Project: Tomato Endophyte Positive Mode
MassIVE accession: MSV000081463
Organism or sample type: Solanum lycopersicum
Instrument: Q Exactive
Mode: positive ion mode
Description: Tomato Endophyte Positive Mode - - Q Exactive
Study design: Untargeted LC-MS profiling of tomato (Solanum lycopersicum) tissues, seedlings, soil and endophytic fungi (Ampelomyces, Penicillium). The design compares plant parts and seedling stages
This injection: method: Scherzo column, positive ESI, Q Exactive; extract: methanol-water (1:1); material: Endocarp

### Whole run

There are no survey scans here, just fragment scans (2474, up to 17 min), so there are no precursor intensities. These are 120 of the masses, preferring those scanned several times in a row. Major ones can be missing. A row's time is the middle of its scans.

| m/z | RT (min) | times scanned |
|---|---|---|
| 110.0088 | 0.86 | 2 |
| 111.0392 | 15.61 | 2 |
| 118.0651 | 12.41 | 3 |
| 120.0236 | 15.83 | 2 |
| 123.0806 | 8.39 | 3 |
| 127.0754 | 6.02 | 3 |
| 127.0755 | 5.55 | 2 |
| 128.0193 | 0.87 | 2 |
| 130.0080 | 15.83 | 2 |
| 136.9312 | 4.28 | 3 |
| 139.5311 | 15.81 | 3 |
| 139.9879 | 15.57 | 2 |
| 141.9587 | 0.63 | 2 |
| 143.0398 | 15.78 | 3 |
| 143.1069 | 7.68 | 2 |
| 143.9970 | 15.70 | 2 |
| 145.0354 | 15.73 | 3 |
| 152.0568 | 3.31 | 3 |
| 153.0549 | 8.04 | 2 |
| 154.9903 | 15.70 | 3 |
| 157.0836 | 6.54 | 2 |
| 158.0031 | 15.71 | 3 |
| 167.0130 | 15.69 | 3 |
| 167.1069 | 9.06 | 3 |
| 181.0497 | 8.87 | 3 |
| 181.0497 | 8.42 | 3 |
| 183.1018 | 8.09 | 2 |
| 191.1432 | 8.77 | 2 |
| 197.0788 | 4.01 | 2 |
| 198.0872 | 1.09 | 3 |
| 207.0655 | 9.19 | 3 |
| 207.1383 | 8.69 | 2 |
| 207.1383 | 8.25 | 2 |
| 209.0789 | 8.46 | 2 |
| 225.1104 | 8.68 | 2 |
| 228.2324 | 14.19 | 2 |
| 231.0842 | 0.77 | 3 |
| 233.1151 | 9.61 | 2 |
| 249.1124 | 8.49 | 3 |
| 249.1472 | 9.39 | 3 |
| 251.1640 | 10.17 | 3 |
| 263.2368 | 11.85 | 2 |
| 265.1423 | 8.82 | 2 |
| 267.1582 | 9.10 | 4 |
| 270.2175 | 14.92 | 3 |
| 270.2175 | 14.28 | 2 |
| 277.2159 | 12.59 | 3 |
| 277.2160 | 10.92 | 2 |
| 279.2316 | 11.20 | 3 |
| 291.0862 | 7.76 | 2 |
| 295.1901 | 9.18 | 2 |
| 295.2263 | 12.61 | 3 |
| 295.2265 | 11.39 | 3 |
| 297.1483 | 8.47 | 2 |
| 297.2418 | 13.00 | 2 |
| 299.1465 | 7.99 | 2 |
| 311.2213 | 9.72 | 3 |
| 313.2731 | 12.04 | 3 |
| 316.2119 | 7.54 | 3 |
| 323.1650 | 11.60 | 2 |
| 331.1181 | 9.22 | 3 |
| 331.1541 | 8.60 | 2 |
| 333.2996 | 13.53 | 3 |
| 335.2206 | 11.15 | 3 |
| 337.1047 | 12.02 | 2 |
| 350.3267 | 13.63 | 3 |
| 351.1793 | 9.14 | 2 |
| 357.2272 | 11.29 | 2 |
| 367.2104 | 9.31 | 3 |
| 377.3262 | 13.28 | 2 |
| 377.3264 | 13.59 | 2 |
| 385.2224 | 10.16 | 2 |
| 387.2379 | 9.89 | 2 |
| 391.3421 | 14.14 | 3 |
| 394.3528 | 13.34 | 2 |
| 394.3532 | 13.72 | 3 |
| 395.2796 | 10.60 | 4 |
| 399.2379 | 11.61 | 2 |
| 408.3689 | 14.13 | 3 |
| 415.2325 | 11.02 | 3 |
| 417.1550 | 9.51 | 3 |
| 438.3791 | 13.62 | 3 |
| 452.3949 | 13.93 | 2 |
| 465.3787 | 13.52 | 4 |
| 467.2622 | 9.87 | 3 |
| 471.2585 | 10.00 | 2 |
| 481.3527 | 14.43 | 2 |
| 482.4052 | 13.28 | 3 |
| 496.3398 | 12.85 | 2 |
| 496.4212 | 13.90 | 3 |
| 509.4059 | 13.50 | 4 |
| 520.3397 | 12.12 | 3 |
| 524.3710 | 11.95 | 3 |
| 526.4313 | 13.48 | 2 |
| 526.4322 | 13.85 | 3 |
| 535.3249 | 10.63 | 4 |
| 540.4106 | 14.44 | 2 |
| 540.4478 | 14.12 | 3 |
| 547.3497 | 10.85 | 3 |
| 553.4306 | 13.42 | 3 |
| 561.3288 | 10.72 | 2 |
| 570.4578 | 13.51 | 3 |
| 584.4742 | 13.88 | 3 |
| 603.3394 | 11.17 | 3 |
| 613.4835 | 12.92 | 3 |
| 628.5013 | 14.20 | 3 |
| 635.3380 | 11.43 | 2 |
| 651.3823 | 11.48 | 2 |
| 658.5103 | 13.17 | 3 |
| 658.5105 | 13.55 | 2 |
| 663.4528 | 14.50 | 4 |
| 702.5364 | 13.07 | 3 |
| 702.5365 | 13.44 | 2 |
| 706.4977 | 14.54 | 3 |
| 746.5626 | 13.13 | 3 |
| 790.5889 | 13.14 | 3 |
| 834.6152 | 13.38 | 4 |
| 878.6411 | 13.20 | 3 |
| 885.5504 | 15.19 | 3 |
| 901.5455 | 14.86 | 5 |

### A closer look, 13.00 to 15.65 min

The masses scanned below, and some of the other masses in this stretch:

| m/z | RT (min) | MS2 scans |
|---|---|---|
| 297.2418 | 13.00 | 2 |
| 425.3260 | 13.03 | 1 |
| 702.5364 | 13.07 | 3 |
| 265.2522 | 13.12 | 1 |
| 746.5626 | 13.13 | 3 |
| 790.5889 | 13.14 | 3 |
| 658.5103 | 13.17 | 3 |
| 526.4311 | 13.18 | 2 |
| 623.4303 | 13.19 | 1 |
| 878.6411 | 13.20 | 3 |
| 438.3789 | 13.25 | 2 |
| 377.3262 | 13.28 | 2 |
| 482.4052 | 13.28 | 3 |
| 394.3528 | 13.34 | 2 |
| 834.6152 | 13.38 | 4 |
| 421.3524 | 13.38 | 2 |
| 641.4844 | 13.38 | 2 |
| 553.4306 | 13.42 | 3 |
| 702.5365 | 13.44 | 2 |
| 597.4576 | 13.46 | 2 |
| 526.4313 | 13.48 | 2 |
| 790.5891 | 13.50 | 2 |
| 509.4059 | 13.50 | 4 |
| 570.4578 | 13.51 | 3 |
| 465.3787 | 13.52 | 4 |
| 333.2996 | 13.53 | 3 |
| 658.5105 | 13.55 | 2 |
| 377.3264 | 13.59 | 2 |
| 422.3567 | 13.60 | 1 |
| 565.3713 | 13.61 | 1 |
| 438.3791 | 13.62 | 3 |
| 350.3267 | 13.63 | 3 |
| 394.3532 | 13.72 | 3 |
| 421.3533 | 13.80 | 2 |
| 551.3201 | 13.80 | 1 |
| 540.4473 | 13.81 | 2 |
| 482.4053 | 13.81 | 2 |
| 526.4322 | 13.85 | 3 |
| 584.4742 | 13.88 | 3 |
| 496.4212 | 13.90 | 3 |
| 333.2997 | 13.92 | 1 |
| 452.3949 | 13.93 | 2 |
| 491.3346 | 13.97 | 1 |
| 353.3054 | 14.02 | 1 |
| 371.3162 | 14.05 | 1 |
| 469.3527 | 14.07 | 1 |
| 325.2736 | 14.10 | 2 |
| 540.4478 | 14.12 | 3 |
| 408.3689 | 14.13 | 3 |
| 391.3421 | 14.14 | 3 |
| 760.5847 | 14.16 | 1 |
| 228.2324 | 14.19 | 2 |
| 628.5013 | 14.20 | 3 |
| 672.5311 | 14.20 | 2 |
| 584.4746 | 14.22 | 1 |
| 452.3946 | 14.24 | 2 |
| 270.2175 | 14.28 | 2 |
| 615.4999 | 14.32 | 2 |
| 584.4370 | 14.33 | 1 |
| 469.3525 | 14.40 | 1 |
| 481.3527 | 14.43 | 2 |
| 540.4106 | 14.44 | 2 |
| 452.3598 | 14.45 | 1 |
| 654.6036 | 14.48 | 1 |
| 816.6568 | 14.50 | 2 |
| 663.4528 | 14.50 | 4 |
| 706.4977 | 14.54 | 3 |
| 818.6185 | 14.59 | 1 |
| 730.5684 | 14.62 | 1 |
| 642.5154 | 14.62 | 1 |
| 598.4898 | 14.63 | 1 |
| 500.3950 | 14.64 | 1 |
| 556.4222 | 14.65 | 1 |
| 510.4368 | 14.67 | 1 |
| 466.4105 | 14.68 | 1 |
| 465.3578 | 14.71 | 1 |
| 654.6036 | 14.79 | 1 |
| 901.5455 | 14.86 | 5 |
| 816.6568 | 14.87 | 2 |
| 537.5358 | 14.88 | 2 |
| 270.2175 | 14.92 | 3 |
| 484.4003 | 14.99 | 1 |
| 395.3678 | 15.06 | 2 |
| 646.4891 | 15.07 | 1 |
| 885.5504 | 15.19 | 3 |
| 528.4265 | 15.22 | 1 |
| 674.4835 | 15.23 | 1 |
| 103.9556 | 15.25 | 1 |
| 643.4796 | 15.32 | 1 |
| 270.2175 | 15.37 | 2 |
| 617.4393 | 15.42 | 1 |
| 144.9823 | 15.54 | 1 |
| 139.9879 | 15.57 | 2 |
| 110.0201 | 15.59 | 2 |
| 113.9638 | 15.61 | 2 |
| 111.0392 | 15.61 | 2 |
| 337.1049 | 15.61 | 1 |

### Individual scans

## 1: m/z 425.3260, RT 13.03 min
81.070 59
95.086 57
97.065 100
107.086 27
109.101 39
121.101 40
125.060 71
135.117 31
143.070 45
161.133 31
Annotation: Tentative composition C25H45O5+. Another ion of the same compound would help confirm this.
Assigned peaks: 81.070: C6H9+; 95.086: C7H11+; 97.065: C6H9O+; 107.086: C8H11+; 109.101: C8H13+; 121.101: C9H13+; 125.060: C7H9O2+; 135.117: C10H15+; 143.070: C7H11O3+; 161.133: C12H17+

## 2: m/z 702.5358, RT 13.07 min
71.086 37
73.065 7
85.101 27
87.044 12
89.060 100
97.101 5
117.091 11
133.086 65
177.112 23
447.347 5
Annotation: Ion C35H76NO12+, likely [M+NH4]+ of C35H72O12; structure open. Class: Organooxygen compounds.
Assigned peaks: 71.086: C5H11+; 73.065: C4H9O+; 85.101: C6H13+; 87.044: C4H7O2+; 89.060: C4H9O2+; 97.101: C7H13+; 117.091: C6H13O2+; 133.086: C6H13O3+; 177.112: C8H17O4+

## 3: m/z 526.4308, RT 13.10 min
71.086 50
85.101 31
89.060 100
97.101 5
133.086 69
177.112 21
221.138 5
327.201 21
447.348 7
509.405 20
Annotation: Ion C27H60NO8+, likely [M+NH4]+ of C27H56O8; structure open. Class: Organooxygen compounds.
Assigned peaks: 71.086: C5H11+; 85.101: C6H13+; 97.101: C7H13+; 327.201: C14H31O8+; 509.405: C27H57O8+ loss of NH3
Candidates for C27H56O8 [M+NH4]+, with the chance of each: CCCCCCCCCCCCCOCCOCCOCCOCCOCCOCCOCCO 0.19; CCCCCCCCCCCC(C)OCCOCCOCCOCCOCCOCCOCCO (in silico) 0.10; none of these 0.71

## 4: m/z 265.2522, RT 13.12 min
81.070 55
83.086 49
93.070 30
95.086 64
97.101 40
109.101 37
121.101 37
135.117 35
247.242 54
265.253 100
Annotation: Ion formula C18H33O+; adduct and structure open.
Assigned peaks: 81.070: C6H9+; 83.086: C6H11+; 93.070: C7H9+; 95.086: C7H11+; 97.101: C7H13+; 109.101: C8H13+; 121.101: C9H13+; 135.117: C10H15+; 247.242: C18H31+ loss of H2O; 265.253: C18H33O+ (precursor)

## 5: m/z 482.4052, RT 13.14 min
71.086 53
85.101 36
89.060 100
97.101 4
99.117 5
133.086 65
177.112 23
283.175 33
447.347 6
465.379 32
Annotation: Ion C25H56NO7+, likely [M+NH4]+ of C25H52O7; structure open. Class: Organooxygen compounds.
Assigned peaks: 71.086: C5H11+; 85.101: C6H13+; 97.101: C7H13+; 99.117: C7H15+; 283.175: C12H27O7+; 465.379: C25H53O7+ loss of NH3

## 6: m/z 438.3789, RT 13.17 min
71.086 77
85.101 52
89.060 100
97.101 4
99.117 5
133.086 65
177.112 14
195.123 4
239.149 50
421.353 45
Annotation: Ion C23H52NO6+, likely [M+NH4]+ of C23H48O6; structure open. Class: Organooxygen compounds.
Assigned peaks: 71.086: C5H11+; 85.101: C6H13+; 97.101: C7H13+; 99.117: C7H15+; 195.123: C8H19O5+; 239.149: C10H23O6+; 421.353: C23H49O6+ loss of NH3

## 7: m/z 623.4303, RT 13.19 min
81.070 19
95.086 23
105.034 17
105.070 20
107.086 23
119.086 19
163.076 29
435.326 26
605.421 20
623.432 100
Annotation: Ion formula C39H59O6+; adduct and structure open.
Assigned peaks: 81.070: C6H9+; 95.086: C7H11+; 105.034: C7H5O+; 105.070: C8H9+; 107.086: C8H11+; 119.086: C9H11+; 163.076: C10H11O2+; 435.326: C30H43O2+; 605.421: C39H57O5+ loss of H2O; 623.432: C39H59O6+ (precursor)

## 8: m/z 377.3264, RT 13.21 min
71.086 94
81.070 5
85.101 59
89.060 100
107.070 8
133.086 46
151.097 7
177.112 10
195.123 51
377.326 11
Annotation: Ion formula C21H45O5+; adduct and structure open. Class: Organooxygen compounds.
Assigned peaks: 71.086: C5H11+; 81.070: C6H9+; 85.101: C6H13+; 107.070: C4H11O3+; 151.097: C6H15O4+; 195.123: C8H19O5+; 377.326: C21H45O5+ (precursor)

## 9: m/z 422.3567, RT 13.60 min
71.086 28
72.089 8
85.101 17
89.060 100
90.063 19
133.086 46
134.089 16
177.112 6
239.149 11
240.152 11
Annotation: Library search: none. No formula scored well. Low-mass fragments fit 133.086 C6H13O3+, 89.060 C4H9O2+, 85.101 C6H13+, 71.086 C5H11+.

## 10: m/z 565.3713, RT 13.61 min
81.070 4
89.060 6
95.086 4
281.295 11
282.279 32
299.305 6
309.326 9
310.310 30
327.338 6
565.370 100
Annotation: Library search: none. Tentative formulas, best first: C27H53N2O10+, score 0.10. Low-mass fragments fit 95.086 C7H11+, 89.060 C4H9O2+, 81.070 C6H9+.

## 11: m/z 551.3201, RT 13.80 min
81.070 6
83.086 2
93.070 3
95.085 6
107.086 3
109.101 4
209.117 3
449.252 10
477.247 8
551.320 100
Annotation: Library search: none. Tentative formulas, best first: C30H47O9+, score 0.24. Low-mass fragments fit 109.101 C8H13+, 107.086 C8H11+, 95.085 C7H11+, 93.070 C7H9+, 83.086 C6H11+, 81.070 C6H9+.

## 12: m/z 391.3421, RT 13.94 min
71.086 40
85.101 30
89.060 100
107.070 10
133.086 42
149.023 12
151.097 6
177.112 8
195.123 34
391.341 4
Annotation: Ion formula C22H47O5+; adduct and structure open. Class: Organooxygen compounds.
Assigned peaks: 71.086: C5H11+; 85.101: C6H13+; 107.070: C4H11O3+; 151.097: C6H15O4+; 195.123: C8H19O5+; 391.341: C22H47O5+ (precursor)

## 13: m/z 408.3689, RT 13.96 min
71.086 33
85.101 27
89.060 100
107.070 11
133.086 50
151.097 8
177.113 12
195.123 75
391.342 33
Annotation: [M+NH4]+ of C22H46O5; a weak lead is 2-[2-[2-(2-tetradecoxyethoxy)ethoxy]ethoxy]ethanol, CCCCCCCCCCCCCCOCCOCCOCCOCCO or something close to it. Class: Organooxygen compounds.
Assigned peaks: 71.086: C5H11+; 85.101: C6H13+; 107.070: C4H11O3+; 151.097: C6H15O4+; 195.123: C8H19O5+; 391.342: C22H47O5+ loss of NH3

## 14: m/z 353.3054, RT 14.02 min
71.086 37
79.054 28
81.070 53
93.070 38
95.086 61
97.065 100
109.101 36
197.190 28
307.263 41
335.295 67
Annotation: Tentative composition C22H41O3+.
Assigned peaks: 71.086: C5H11+; 79.054: C6H7+; 81.070: C6H9+; 93.070: C7H9+; 95.086: C7H11+; 97.065: C6H9O+; 109.101: C8H13+; 197.190: C13H25O+; 307.263: C20H35O2+ loss of C2H6O; 335.295: C22H39O2+ loss of H2O

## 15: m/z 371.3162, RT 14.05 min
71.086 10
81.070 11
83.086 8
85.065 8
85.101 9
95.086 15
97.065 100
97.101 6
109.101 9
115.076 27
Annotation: Tentative composition C22H43O4+. Another ion of the same compound would help confirm this.
Assigned peaks: 71.086: C5H11+; 81.070: C6H9+; 83.086: C6H11+; 85.065: C5H9O+; 85.101: C6H13+; 95.086: C7H11+; 97.065: C6H9O+; 97.101: C7H13+; 109.101: C8H13+; 115.076: C6H11O2+

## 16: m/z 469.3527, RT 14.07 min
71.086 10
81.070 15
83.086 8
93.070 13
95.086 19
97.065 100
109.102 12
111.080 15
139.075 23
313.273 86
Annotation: Ion C27H49O6+; neutral C27H48O6, RDBE 4; structure open.
Assigned peaks: 71.086: C5H11+; 81.070: C6H9+; 83.086: C6H11+; 93.070: C7H9+; 95.086: C7H11+; 97.065: C6H9O+; 109.102: C8H13+; 111.080: C7H11O+; 139.075: C8H11O2+; 313.273: C19H37O3+

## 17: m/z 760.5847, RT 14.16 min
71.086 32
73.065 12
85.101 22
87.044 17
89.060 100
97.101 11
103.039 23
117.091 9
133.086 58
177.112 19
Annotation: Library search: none. No formula scored well. Low-mass fragments fit 133.086 C6H13O3+, 117.091 C6H13O2+, 103.039 C4H7O3+, 97.101 C7H13+, 89.060 C4H9O2+, 87.044 C4H7O2+, 85.101 C6H13+, 73.065 C4H9O+, 71.086 C5H11+.

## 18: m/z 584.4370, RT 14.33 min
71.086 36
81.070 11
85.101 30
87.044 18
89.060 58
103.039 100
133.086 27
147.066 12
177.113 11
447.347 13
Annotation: Ion C29H62NO10+, likely [M+NH4]+ of C29H58O10; structure open. Class: Carboxylic acids and derivatives.
Assigned peaks: 71.086: C5H11+; 81.070: C6H9+; 85.101: C6H13+; 87.044: C4H7O2+; 89.060: C4H9O2+; 103.039: C4H7O3+; 133.086: C6H13O3+; 147.066: C6H11O4+; 177.113: C8H17O4+
Candidates for C29H58O10 [M+NH4]+, with the chance of each: CCCCCCCCCCCCCOCCOCCOCCOCCOCCOCCOCCOCC(=O)O 0.50; none of these 0.50

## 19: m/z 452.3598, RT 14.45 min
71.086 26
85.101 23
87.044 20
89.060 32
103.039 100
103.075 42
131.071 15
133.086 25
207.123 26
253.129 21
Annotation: Ion C23H50NO7+, likely [M+NH4]+ of C23H46O7; structure open. Class: Carboxylic acids and derivatives.
Assigned peaks: 71.086: C5H11+; 85.101: C6H13+; 87.044: C4H7O2+; 89.060: C4H9O2+; 103.039: C4H7O3+; 103.075: C5H11O2+; 131.071: C6H11O3+; 133.086: C6H13O3+; 207.123: C9H19O5+; 253.129: C10H21O7+

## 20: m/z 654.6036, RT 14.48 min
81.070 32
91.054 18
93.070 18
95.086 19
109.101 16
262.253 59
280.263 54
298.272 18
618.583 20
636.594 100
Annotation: Ion formula C40H80NO5+; adduct and structure open. Class: Sphingolipids.
Assigned peaks: 81.070: C6H9+; 91.054: C7H7+; 93.070: C7H9+; 95.086: C7H11+; 109.101: C8H13+; 262.253: C18H32N+; 280.263: C18H34NO+; 618.583: C40H76NO3+ loss of 2 H2O; 636.594: C40H78NO4+ loss of H2O

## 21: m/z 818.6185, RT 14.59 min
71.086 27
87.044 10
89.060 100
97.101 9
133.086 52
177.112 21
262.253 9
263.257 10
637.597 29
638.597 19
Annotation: Ion C41H88NO14+, likely [M+NH4]+ of C41H84O14; structure open. Class: Organooxygen compounds.
Assigned peaks: 71.086: C5H11+; 87.044: C4H7O2+; 89.060: C4H9O2+; 97.101: C7H13+; 133.086: C6H13O3+; 177.112: C8H17O4+; 262.253: C18H32N+
Candidates for C41H84O14 [M+NH4]+, with the chance of each: CCCCCCCCCCCCCCCOCCOCCOCCOCCOCCOCCOCCOCCOCCOCCOCCOCCOCCO 0.51; none of these 0.49

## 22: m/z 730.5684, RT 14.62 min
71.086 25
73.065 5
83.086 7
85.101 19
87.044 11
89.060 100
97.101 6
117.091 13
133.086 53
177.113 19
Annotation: [M+NH4]+ of C37H76O12; a weak lead is CCCCCCCCCCCCCCCOCCOCCOCCOCCOCCOCCOCCOCCOCCOCCOCCO or something close to it. Class: Organooxygen compounds.
Assigned peaks: 71.086: C5H11+; 73.065: C4H9O+; 83.086: C6H11+; 85.101: C6H13+; 87.044: C4H7O2+; 89.060: C4H9O2+; 97.101: C7H13+; 117.091: C6H13O2+; 133.086: C6H13O3+; 177.113: C8H17O4+
Candidates for C37H76O12 [M+NH4]+, with the chance of each: CCCCCCCCCCCCCCCOCCOCCOCCOCCOCCOCCOCCOCCOCCOCCOCCO 0.41; none of these 0.59

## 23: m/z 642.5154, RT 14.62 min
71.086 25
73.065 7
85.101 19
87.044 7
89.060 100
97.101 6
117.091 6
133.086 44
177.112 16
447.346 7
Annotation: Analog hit: Polidocanol | CCCCCCCCCCCCOCCOCCOCCOCCOCCOCCOCCOCCOCCO | [M+NH4]+ | delta +42.0470 | +C3H6. Formula C33H68O10, [M+NH4]+. Most simply C3H6 more (longer chain), position undetermined. Treat the relationship as a lead only.
Assigned peaks: 71.086: C5H11+; 73.065: C4H9O+; 85.101: C6H13+; 87.044: C4H7O2+; 89.060: C4H9O2+; 97.101: C7H13+; 117.091: C6H13O2+; 133.086: C6H13O3+; 177.112: C8H17O4+

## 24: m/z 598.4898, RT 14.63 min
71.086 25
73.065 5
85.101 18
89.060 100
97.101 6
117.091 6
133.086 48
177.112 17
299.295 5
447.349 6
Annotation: [M+NH4]+ of C31H64O9; a weak lead is CCCCCCCCCCCCCCCOCCOCCOCCOCCOCCOCCOCCOCCO or something close to it. Class: Organooxygen compounds.
Assigned peaks: 71.086: C5H11+; 73.065: C4H9O+; 85.101: C6H13+; 97.101: C7H13+; 117.091: C6H13O2+; 299.295: C19H39O2+

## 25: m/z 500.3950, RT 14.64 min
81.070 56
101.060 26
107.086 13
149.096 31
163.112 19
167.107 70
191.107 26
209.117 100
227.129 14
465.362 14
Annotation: Ion formula C28H54NO6+; adduct and structure open.
Assigned peaks: 81.070: C6H9+; 101.060: C5H9O2+; 107.086: C8H11+; 149.096: C10H13O+; 163.112: C11H15O+; 167.107: C10H15O2+; 191.107: C12H15O2+; 209.117: C12H17O3+; 227.129: C12H19O4+

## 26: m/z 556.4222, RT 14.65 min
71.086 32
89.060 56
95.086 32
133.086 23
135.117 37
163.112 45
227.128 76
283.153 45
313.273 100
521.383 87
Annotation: Ion C31H58NO7+, likely [M+NH4]+ of C31H54O7; structure open. Class: Glycerolipids.
Assigned peaks: 71.086: C5H11+; 95.086: C7H11+; 135.117: C10H15+; 163.112: C11H15O+; 227.128: C12H19O4+; 283.153: C15H23O5+; 313.273: C19H37O3+; 521.383: C31H53O6+ loss of H2O + NH3

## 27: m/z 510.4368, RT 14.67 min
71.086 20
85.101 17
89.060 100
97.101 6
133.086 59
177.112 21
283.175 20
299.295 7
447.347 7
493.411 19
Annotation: Ion C27H60NO7+, likely [M+NH4]+ of C27H56O7; structure open. Class: Organooxygen compounds.
Assigned peaks: 71.086: C5H11+; 85.101: C6H13+; 97.101: C7H13+; 283.175: C12H27O7+; 493.411: C27H57O7+ loss of NH3
Candidates for C27H56O7 [M+NH4]+, with the chance of each: CCCCCCCCCCCCCCCOCCOCCOCCOCCOCCOCCO 0.50; none of these 0.50

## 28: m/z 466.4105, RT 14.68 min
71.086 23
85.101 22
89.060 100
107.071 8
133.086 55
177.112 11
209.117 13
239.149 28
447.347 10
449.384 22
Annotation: [M+NH4]+ of C25H52O6; a weak lead is CCCCCCCCCCCCCCCOCCOCCOCCOCCOCCO or something close to it. Class: Organooxygen compounds.
Assigned peaks: 71.086: C5H11+; 85.101: C6H13+; 107.071: C4H11O3+; 239.149: C10H23O6+; 449.384: C25H53O6+ loss of NH3

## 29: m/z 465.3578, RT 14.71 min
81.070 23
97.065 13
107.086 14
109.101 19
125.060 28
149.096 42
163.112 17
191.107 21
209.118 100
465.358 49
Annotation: Level 4: C28H48O5 | [M+H]+.
Assigned peaks: 81.070: C6H9+; 97.065: C6H9O+; 107.086: C8H11+; 109.101: C8H13+; 125.060: C7H9O2+; 149.096: C10H13O+; 163.112: C11H15O+; 191.107: C12H15O2+; 209.118: C12H17O3+; 465.358: C28H49O5+ (precursor)

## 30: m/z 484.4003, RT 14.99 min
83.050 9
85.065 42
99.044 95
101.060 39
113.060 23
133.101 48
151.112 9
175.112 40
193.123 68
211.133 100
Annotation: Ion formula C28H54NO5+; adduct and structure open.
Assigned peaks: 83.050: C5H7O+; 85.065: C5H9O+; 99.044: C5H7O2+; 101.060: C5H9O2+; 113.060: C6H9O2+; 133.101: C10H13+; 151.112: C10H15O+; 175.112: C12H15O+; 193.123: C12H17O2+; 211.133: C12H19O3+

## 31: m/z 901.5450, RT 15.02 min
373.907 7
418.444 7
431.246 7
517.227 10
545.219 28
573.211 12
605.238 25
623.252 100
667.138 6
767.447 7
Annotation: Ion C55H73N4O7+, likely [M+H]+ of C55H72N4O7; structure open. Class: Tetrapyrroles and derivatives.
Assigned peaks: 431.246: C26H31N4O2+; 545.219: C33H29N4O4+; 573.211: C34H29N4O5+; 605.238: C35H33N4O6+; 623.252: C35H35N4O7+
Candidates for C55H72N4O7 [M+H]+, with the chance of each: C=CC1=C(C)C2=NC1=CC1=NC(=C(CC)C1=CO)C=c1[nH]c3c(c1C)C(=O)C(O)(C(=O)OC)C=3C1=NC(=C2)C(C)C1CCC(=O)OCC=C(C)CCCC(C)CCCC(C)CCCC(C)C 0.45; C=CC1=C(C)C2=NC1=CC1=NC(=CC3=NC4=C(C5=NC(=C2)C(C)C5CCC(=O)OCC=C(C)CCCC(C)CCCC(C)CCCC(C)C)C2(C(=O)OC)OOC2(O)C4=C3C)C(CC)=C1C 0.04; none of these 0.51

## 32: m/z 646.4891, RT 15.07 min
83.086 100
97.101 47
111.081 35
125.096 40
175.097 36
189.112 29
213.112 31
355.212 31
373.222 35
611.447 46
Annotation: Tentative composition C35H68NO9+.
Assigned peaks: 83.086: C6H11+; 97.101: C7H13+; 111.081: C7H11O+; 125.096: C8H13O+; 175.097: C8H15O4+; 189.112: C9H17O4+; 213.112: C11H17O4+; 355.212: C19H31O6+; 373.222: C19H33O7+

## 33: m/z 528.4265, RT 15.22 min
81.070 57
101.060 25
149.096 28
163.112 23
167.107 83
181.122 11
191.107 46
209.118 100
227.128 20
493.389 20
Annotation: Ion C30H58NO6+, likely [M+NH4]+ of C30H54O6; structure open.
Assigned peaks: 81.070: C6H9+; 101.060: C5H9O2+; 149.096: C10H13O+; 163.112: C11H15O+; 167.107: C10H15O2+; 181.122: C11H17O2+; 191.107: C12H15O2+; 209.118: C12H17O3+; 227.128: C12H19O4+; 493.389: C30H53O5+ loss of H2O + NH3

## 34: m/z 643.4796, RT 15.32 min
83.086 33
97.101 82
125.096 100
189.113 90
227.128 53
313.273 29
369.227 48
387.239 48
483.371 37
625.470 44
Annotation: Ion C36H67O9+, likely [M+H]+ of C36H66O9; structure open.
Assigned peaks: 83.086: C6H11+; 97.101: C7H13+; 125.096: C8H13O+; 189.113: C9H17O4+; 227.128: C12H19O4+; 313.273: C19H37O3+; 369.227: C20H33O6+; 387.239: C20H35O7+; 625.470: C36H65O8+ loss of H2O

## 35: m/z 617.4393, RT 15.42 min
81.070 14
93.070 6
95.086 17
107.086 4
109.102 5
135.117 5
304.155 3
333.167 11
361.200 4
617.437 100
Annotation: Ion C35H62NaO7+, likely [M+Na]+ of C35H62O7; structure open. Class: Fatty Acyls.
Assigned peaks: 81.070: C6H9+; 93.070: C7H9+; 95.086: C7H11+; 107.086: C8H11+; 109.102: C8H13+; 135.117: C10H15+; 333.167: C17H26NaO5+; 361.200: C19H30NaO5+; 617.437: C35H62NaO7+ (precursor)
Candidates for C35H62O7 [M+Na]+, with the chance of each: Molvizarin, CCCCCCCCCCC(O)C1CCC(C2CCC(C(O)CCCCCCCCC(O)CC3=CC(C)OC3=O)O2)O1 0.04; Annonacinone, CCCCCCCCCCCCC(O)C1CCC(C(O)CCCCC(=O)CCCCCC(O)CC2=CC(C)OC2=O)O1 0.04; mosin B, CCCCCCCCCCCCC(O)C1CCC(C(O)CCCCCC(=O)CCCCC(O)CC2=CC(C)OC2=O)O1 0.04; none of these 0.88

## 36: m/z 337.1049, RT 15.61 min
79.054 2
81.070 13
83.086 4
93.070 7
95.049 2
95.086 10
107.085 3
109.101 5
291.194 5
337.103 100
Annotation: Tentative composition C18H18NaO5+.
Assigned peaks: 79.054: C6H7+; 81.070: C6H9+; 83.086: C6H11+; 93.070: C7H9+; 95.049: C6H7O+; 95.086: C7H11+; 107.085: C8H11+; 109.101: C8H13+; 337.103: C18H18NaO5+ (precursor)

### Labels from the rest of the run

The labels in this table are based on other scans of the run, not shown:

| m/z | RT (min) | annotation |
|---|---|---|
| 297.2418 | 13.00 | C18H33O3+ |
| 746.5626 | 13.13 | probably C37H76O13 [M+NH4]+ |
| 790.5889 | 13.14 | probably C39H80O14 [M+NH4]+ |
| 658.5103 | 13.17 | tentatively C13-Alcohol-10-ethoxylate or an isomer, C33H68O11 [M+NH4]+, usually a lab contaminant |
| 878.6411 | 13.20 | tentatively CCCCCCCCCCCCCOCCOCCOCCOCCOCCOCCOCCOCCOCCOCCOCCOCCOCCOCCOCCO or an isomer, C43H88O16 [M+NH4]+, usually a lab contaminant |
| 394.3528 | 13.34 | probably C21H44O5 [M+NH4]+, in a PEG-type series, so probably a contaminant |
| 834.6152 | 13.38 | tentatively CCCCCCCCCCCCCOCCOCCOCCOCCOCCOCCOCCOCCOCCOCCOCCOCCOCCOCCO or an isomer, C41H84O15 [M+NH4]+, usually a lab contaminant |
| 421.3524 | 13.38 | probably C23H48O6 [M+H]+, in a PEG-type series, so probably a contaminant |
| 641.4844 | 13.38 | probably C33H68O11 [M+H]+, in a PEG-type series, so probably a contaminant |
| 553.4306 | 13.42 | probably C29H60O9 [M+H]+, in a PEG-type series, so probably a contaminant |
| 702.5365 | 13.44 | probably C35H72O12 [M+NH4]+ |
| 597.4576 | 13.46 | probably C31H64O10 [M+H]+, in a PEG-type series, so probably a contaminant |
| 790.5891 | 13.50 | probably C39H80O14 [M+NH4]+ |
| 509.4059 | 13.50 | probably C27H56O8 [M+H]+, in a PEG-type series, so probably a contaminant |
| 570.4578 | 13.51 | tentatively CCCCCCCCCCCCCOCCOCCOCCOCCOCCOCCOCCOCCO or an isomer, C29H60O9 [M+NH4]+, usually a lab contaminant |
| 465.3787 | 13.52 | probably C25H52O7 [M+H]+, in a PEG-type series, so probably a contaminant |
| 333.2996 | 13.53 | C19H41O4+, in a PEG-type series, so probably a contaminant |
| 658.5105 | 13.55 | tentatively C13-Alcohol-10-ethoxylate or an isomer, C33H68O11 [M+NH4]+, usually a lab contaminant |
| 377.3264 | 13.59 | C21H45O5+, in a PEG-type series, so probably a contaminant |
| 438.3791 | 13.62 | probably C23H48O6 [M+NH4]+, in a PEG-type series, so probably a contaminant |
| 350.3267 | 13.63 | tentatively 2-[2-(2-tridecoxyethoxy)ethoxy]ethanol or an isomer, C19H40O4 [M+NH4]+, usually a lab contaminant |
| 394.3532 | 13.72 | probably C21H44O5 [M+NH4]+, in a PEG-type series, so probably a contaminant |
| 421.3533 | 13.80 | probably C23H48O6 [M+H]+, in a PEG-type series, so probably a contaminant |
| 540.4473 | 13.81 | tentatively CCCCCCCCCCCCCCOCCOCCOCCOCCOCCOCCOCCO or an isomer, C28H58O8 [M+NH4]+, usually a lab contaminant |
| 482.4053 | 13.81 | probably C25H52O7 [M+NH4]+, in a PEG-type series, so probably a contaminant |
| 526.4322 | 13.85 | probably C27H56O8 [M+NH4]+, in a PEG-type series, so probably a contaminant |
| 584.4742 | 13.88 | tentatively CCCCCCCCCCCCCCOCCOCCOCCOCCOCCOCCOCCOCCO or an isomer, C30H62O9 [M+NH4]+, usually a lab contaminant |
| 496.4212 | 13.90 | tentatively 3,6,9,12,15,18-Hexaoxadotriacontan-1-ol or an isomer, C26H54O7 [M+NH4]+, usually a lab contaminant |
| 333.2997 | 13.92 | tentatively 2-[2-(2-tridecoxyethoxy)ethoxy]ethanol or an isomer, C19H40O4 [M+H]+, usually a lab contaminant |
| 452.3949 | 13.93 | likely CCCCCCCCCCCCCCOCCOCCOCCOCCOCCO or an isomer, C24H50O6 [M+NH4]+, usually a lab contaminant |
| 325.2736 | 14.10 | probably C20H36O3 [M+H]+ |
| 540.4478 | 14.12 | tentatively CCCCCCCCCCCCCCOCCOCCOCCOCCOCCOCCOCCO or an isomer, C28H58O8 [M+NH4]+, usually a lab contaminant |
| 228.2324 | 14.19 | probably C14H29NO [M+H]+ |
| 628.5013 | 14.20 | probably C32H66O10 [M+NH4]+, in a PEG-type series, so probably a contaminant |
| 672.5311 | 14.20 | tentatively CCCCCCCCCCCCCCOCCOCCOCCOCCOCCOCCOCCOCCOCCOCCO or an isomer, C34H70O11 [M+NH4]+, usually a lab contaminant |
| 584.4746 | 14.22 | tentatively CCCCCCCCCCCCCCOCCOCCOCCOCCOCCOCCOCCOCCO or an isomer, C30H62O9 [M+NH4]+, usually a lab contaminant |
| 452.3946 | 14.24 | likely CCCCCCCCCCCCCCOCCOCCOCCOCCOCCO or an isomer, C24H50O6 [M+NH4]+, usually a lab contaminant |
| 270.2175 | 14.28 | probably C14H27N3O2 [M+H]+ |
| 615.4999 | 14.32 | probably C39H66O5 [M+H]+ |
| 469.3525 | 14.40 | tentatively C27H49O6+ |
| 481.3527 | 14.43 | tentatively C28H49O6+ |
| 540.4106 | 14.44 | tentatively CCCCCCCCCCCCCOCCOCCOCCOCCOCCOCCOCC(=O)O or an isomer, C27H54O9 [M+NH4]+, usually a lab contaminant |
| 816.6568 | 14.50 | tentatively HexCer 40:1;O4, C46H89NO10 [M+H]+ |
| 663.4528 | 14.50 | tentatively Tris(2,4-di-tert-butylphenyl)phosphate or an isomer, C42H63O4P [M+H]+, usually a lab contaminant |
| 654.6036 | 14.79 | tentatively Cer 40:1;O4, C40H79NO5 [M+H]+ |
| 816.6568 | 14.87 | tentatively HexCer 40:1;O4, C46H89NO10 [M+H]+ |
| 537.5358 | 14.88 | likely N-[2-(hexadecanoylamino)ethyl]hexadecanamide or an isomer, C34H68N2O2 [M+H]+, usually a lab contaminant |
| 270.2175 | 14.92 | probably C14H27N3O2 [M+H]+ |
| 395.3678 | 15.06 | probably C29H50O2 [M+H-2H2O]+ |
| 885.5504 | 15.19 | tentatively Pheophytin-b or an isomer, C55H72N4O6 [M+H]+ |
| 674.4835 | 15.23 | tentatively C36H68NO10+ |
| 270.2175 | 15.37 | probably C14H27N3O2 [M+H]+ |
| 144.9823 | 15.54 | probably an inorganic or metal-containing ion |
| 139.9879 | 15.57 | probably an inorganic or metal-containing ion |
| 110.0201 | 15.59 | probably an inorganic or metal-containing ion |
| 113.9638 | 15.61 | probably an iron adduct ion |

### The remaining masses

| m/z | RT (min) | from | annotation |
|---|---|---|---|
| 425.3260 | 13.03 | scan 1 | tentatively C25H45O5+ |
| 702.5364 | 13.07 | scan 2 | probably C35H72O12 [M+NH4]+ |
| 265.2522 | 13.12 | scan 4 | C18H33O+ |
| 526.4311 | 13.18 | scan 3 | probably C27H56O8 [M+NH4]+, in a PEG-type series, so probably a contaminant |
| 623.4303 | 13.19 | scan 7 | C39H59O6+ |
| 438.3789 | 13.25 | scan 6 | probably C23H48O6 [M+NH4]+, in a PEG-type series, so probably a contaminant |
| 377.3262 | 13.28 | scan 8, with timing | probably [M+H]+ of the molecule that gives 394.3528 (C21H44O5), in a PEG-type series, so probably a contaminant |
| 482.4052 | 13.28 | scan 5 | probably C25H52O7 [M+NH4]+, in a PEG-type series, so probably a contaminant |
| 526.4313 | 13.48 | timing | probably [M+NH4]+ of the molecule that gives 509.4059 (C27H56O8), in a PEG-type series, so probably a contaminant |
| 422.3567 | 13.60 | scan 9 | unlabelled |
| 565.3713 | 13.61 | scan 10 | unlabelled |
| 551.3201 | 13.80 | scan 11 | unlabelled |
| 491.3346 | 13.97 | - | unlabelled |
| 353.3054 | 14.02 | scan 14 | tentatively C22H41O3+ |
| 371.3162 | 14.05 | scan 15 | tentatively C22H43O4+ |
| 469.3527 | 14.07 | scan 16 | C27H49O6+ |
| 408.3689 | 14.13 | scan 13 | tentatively 2-[2-[2-(2-tetradecoxyethoxy)ethoxy]ethoxy]ethanol or an isomer, C22H46O5 [M+NH4]+, usually a lab contaminant |
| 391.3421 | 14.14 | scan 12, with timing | probably [M+H]+ of the molecule that gives 408.3689 (C22H46O5), usually a lab contaminant |
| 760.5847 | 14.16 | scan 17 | unlabelled |
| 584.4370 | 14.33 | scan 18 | probably C29H58O10 [M+NH4]+ |
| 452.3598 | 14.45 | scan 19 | probably C23H46O7 [M+NH4]+ |
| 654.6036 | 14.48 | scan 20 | C40H80NO5+ |
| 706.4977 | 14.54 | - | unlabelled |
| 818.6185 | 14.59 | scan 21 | probably C41H84O14 [M+NH4]+ |
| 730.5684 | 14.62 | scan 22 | tentatively CCCCCCCCCCCCCCCOCCOCCOCCOCCOCCOCCOCCOCCOCCOCCOCCO or an isomer, C37H76O12 [M+NH4]+, usually a lab contaminant |
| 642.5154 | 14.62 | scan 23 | probably C33H68O10 [M+NH4]+, in a PEG-type series, so probably a contaminant |
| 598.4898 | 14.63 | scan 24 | tentatively CCCCCCCCCCCCCCCOCCOCCOCCOCCOCCOCCOCCOCCO or an isomer, C31H64O9 [M+NH4]+, usually a lab contaminant |
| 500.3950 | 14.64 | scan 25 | C28H54NO6+ |
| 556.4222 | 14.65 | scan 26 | probably C31H54O7 [M+NH4]+ |
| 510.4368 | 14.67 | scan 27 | probably C27H56O7 [M+NH4]+, in a PEG-type series, so probably a contaminant |
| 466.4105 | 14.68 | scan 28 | tentatively CCCCCCCCCCCCCCCOCCOCCOCCOCCOCCO or an isomer, C25H52O6 [M+NH4]+, usually a lab contaminant |
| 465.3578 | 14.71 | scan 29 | probably C28H48O5 [M+H]+ |
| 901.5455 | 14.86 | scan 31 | probably C55H72N4O7 [M+H]+ |
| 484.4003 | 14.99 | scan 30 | C28H54NO5+ |
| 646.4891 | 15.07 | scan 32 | tentatively C35H68NO9+ |
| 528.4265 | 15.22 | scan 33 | probably C30H54O6 [M+NH4]+ |
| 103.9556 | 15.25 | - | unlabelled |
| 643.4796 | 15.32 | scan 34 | probably C36H66O9 [M+H]+ |
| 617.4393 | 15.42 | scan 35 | probably C35H62O7 [M+Na]+ |
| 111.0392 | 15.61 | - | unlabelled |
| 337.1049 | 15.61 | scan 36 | tentatively C18H18NaO5+ |

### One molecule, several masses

- At 13.34 min, 2 masses probably come from one molecule, C21H44O5, in a PEG-type series, so probably a contaminant: 394.3528 [M+NH4]+ and 377.3262 [M+H]+.
- At 13.50 min, 2 masses probably come from one molecule, C27H56O8, in a PEG-type series, so probably a contaminant: 509.4059 [M+H]+ and 526.4313 [M+NH4]+.
- At 14.13 min, 2 masses probably come from one molecule, tentatively 2-[2-[2-(2-tetradecoxyethoxy)ethoxy]ethoxy]ethanol or an isomer (C22H46O5), usually a lab contaminant: 408.3689 [M+NH4]+ and 391.3421 [M+H]+.